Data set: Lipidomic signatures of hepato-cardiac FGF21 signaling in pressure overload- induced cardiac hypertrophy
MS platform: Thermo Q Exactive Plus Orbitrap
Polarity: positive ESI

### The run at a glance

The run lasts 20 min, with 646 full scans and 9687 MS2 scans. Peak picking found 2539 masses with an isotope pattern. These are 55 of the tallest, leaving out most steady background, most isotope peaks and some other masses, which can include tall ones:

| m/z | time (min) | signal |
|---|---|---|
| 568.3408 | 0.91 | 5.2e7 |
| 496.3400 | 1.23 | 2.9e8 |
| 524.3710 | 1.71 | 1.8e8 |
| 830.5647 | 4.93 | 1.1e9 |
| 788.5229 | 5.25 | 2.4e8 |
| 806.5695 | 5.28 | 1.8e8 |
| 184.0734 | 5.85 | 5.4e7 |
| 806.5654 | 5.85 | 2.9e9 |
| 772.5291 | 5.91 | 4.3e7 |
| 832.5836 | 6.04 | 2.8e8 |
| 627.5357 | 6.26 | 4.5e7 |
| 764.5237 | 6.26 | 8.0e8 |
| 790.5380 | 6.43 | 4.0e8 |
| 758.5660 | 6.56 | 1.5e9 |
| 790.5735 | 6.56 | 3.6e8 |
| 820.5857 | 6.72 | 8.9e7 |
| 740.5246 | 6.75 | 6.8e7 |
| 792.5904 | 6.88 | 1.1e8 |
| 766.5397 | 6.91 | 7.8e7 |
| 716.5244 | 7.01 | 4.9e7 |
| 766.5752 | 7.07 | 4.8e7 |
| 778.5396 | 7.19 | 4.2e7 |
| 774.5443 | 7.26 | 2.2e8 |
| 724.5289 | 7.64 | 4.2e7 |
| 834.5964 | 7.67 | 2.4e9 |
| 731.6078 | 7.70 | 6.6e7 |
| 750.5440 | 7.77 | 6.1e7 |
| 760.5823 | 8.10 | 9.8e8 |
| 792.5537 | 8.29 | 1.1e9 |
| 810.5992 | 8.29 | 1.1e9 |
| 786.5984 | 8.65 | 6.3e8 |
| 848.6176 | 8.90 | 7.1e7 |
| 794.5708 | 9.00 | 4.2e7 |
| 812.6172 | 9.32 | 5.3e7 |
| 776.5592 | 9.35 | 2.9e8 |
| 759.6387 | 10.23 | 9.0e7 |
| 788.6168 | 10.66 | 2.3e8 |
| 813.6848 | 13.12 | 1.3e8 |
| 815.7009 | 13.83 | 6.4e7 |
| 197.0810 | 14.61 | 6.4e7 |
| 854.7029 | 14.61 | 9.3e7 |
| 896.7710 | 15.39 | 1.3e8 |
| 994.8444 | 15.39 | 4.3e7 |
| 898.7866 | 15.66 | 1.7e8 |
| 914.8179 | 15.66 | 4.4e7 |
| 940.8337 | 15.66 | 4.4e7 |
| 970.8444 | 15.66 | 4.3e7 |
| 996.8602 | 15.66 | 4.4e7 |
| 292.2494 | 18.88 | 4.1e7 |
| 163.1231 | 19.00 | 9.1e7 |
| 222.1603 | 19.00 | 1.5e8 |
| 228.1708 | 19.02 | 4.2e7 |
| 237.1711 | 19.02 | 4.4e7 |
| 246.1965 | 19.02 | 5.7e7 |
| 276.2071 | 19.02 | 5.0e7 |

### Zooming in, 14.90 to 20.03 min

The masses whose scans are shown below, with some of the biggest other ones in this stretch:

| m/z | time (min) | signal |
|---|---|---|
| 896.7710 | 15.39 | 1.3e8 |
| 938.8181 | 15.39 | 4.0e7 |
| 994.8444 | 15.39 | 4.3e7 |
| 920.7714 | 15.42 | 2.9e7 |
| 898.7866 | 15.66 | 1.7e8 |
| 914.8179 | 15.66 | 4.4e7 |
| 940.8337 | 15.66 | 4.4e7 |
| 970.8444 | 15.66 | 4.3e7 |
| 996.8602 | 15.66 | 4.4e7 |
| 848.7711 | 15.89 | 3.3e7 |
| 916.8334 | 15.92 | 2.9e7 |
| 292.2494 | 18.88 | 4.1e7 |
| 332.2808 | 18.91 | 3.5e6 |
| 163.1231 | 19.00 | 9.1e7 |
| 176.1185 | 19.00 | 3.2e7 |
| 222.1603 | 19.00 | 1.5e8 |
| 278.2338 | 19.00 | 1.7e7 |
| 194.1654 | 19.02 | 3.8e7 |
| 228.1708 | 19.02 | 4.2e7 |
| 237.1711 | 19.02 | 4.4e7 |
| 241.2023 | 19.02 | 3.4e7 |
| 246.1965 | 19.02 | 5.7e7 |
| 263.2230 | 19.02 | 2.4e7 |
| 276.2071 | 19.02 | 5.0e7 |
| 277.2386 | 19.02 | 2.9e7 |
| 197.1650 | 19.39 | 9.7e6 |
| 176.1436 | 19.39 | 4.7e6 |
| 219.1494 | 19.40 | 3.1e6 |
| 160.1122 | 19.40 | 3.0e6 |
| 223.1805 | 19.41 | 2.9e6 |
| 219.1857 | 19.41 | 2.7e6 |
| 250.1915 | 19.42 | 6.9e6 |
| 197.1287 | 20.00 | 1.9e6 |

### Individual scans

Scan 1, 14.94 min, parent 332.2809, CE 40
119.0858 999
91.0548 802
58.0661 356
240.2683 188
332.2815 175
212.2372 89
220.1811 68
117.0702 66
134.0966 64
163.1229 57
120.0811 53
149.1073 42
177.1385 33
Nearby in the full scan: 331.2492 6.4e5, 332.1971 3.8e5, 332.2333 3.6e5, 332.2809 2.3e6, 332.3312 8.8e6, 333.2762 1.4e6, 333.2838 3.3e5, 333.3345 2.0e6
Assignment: By mass alone: 119.0858 C9H11+, 117.0702 C9H9+, 91.0548 C7H7+, 58.0661 C3H8N+. Possible markers: 91.0548 (benzyl or tropylium). Candidate ion formulas, none certain: C18H38NO4+, score 0.20. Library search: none. The spectrum may be mixed.

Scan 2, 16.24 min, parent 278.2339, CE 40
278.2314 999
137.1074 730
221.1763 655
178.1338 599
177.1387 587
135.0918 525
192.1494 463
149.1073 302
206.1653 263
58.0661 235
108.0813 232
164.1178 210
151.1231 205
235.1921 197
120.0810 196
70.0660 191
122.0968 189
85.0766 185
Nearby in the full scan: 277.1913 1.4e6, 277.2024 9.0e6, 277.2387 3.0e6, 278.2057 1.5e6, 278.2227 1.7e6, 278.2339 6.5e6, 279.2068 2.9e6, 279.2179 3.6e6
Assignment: By mass alone: 137.1074 C8H13N2+, 85.0766 C4H9N2+, 70.0660 C4H8N+, 58.0661 C3H8N+. Possible markers: 70.0660 (proline immonium). No formula scored well. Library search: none. The spectrum may be mixed.

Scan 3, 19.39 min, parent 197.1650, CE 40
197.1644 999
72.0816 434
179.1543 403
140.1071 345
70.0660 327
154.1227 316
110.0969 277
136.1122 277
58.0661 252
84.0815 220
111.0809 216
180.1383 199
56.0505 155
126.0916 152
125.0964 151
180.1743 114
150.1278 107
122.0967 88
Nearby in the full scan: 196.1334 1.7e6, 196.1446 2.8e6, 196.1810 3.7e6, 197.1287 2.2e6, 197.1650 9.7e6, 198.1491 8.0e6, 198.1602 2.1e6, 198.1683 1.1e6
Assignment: Mass differences fit NH3 to 180.1383, H2O to 179.1543. By mass alone: 136.1122 C9H14N+, 110.0969 C7H12N+, 72.0816 C4H10N+, 70.0660 C4H8N+, 58.0661 C3H8N+. Possible markers: 70.0660 (proline immonium). No formula scored well. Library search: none.

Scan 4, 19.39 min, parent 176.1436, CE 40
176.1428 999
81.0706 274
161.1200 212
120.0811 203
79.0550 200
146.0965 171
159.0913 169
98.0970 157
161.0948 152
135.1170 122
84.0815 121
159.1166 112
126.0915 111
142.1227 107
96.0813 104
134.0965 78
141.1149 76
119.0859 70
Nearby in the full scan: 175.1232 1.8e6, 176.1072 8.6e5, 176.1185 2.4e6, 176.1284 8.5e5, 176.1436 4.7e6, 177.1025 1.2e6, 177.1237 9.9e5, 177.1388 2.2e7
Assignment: Mass differences fit NH3 to 159.1166, C6H6 to 98.0970. By mass alone: 135.1170 C10H15+, 98.0970 C6H12N+, 84.0815 C5H10N+, 81.0706 C6H9+, 79.0550 C6H7+. Possible markers: 84.0815 (lysine or pipecolate immonium). No formula scored well. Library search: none. The spectrum may be mixed.

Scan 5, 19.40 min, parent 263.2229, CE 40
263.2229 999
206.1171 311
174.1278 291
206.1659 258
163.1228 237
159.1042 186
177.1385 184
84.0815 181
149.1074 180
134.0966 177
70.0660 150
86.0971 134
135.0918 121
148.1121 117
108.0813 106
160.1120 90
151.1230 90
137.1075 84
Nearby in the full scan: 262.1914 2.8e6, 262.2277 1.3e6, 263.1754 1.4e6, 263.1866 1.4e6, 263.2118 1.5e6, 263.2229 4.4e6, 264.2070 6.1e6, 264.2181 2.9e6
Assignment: By mass alone: 137.1075 C8H13N2+, 108.0813 C7H10N+, 86.0971 C5H12N+, 84.0815 C5H10N+, 70.0660 C4H8N+. Possible markers: 86.0971 (leucine or isoleucine immonium), 84.0815 (lysine or pipecolate immonium), 70.0660 (proline immonium). No formula scored well. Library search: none. The spectrum may be mixed.

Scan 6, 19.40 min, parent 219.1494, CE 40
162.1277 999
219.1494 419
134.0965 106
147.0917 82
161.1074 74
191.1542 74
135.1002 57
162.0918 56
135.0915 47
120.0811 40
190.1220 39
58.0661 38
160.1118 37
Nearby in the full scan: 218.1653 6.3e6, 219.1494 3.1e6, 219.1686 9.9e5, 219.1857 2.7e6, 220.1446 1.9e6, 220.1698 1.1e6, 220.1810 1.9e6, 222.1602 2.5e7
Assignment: Best ion formula, uncertain: C13H19N2O+. This ion alone may not settle the call. The spectrum may be mixed.

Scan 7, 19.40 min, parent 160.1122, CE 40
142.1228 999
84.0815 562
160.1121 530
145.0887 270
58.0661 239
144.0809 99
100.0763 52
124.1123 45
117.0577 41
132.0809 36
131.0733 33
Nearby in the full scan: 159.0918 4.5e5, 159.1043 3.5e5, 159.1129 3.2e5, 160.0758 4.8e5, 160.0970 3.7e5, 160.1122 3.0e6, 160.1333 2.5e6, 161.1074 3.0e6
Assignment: Ion C11H14N+, likely [M+H]+ of C11H13N; structure open. The spectrum may be mixed.

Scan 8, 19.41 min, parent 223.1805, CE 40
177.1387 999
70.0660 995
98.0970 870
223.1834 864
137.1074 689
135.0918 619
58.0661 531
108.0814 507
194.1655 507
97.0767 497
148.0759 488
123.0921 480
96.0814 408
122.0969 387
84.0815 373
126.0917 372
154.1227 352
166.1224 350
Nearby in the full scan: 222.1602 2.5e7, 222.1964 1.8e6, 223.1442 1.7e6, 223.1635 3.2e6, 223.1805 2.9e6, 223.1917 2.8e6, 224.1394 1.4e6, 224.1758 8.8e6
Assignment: Mass differences fit C2H6O to 177.1387. Best ion formula, uncertain: C13H23N2O+. This ion alone may not settle the call. The spectrum may be mixed.

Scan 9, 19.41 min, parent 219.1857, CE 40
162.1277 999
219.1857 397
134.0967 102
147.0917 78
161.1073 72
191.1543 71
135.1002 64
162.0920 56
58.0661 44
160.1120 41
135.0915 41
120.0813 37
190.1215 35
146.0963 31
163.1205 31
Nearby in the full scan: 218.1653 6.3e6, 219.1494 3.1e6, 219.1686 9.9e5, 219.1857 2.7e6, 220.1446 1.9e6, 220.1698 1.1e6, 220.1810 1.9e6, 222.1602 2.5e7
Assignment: Best ion formula, uncertain: C14H23N2+. The call may need more than this one scan. The spectrum may be mixed.

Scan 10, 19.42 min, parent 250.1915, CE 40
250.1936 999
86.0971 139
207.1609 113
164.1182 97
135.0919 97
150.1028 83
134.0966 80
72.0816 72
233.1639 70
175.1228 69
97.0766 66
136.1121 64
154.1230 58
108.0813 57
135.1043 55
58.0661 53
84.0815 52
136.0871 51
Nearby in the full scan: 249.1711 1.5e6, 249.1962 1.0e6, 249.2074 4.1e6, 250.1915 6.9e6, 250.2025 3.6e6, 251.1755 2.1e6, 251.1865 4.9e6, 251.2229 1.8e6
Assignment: Best ion formula, uncertain: C14H24N3O+. This ion alone may not settle the call.

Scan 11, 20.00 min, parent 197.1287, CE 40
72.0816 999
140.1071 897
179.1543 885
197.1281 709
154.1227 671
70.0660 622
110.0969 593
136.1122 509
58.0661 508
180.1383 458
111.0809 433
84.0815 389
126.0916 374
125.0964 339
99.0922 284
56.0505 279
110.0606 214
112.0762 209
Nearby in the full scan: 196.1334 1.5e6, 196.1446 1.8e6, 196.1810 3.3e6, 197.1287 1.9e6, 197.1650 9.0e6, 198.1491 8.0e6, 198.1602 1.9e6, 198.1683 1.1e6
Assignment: Mass differences fit HNCO to 154.1227. Assigned product ions: 154.1227 C9H16NO+, 140.1071 C8H14NO+, 72.0816 C4H10N+, 70.0660 C4H8N+. Best ion formula, uncertain: C10H17N2O2+. The spectrum may be mixed.

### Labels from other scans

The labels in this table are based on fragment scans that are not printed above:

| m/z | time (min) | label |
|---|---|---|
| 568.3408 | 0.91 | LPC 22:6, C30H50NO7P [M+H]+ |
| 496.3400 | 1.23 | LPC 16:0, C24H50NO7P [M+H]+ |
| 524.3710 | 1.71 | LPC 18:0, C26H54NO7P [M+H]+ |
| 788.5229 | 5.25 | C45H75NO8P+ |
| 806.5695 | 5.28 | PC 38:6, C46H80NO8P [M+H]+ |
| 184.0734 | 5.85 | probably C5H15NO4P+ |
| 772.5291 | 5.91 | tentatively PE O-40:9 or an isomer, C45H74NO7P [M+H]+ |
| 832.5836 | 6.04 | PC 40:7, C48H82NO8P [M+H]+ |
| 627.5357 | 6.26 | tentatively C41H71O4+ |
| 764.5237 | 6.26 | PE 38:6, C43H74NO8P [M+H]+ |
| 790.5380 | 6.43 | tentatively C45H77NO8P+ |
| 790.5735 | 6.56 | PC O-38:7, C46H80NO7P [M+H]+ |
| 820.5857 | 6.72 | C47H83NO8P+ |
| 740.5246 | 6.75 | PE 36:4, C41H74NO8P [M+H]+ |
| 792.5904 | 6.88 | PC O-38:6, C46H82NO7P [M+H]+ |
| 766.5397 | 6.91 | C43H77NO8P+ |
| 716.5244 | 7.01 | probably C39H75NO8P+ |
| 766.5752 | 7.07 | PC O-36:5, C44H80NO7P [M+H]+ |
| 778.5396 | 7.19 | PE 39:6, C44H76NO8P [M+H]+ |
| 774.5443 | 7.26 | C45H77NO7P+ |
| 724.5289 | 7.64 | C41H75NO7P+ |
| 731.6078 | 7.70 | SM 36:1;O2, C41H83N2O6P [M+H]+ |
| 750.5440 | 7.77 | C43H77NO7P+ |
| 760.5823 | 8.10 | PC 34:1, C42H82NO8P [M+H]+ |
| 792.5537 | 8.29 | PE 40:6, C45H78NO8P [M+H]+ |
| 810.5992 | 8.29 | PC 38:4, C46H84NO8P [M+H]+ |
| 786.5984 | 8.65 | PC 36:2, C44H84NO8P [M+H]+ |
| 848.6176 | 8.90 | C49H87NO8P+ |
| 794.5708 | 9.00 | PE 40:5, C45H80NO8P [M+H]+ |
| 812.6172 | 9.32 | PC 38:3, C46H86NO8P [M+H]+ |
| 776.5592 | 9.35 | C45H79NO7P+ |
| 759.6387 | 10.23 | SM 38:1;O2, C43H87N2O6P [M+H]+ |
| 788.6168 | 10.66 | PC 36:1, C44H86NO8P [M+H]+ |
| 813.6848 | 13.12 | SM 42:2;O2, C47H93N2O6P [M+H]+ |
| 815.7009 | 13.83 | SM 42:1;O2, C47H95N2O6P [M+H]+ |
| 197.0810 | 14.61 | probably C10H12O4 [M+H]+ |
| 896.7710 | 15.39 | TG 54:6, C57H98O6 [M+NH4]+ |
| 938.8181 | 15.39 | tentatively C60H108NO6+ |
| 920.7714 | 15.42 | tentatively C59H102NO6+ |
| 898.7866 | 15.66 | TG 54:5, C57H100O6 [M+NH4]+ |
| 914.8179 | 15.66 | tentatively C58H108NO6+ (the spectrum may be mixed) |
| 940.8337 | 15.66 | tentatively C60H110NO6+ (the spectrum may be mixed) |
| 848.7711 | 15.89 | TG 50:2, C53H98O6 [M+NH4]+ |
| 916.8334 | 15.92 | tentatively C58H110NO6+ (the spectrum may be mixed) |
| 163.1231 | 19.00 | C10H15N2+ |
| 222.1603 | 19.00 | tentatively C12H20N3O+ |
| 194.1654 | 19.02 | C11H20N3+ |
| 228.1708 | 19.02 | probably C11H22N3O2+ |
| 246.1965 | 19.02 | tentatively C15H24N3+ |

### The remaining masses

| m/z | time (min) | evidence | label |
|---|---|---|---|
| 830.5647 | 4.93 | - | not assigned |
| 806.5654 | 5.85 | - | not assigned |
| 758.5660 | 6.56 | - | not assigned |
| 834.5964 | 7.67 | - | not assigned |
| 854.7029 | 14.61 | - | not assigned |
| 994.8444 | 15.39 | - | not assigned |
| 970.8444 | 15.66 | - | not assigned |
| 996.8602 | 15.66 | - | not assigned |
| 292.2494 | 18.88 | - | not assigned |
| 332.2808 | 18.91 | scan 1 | not assigned |
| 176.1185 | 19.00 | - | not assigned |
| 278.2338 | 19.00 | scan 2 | not assigned |
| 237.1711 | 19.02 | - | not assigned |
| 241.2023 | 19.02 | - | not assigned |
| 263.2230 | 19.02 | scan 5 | not assigned |
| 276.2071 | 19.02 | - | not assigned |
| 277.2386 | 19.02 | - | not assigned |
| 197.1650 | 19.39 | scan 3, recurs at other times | not assigned (perhaps background, or a peak's tail) |
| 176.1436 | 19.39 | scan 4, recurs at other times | not assigned (perhaps background, or a peak's tail) |
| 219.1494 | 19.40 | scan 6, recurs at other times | tentatively C13H19N2O+ (the spectrum may be mixed) (perhaps background, or a peak's tail) |
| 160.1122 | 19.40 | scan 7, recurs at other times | probably C11H13N [M+H]+ (the spectrum may be mixed) (perhaps background, or a peak's tail) |
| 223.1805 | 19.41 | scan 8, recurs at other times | tentatively C13H23N2O+ (the spectrum may be mixed) (perhaps background, or a peak's tail) |
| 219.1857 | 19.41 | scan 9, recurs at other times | tentatively C14H23N2+ (the spectrum may be mixed) (perhaps background, or a peak's tail) |
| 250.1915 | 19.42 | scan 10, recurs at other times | tentatively C14H24N3O+ (perhaps background, or a peak's tail) |
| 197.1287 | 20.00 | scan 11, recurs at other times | tentatively C10H17N2O2+ (the spectrum may be mixed) (perhaps background, or a peak's tail) |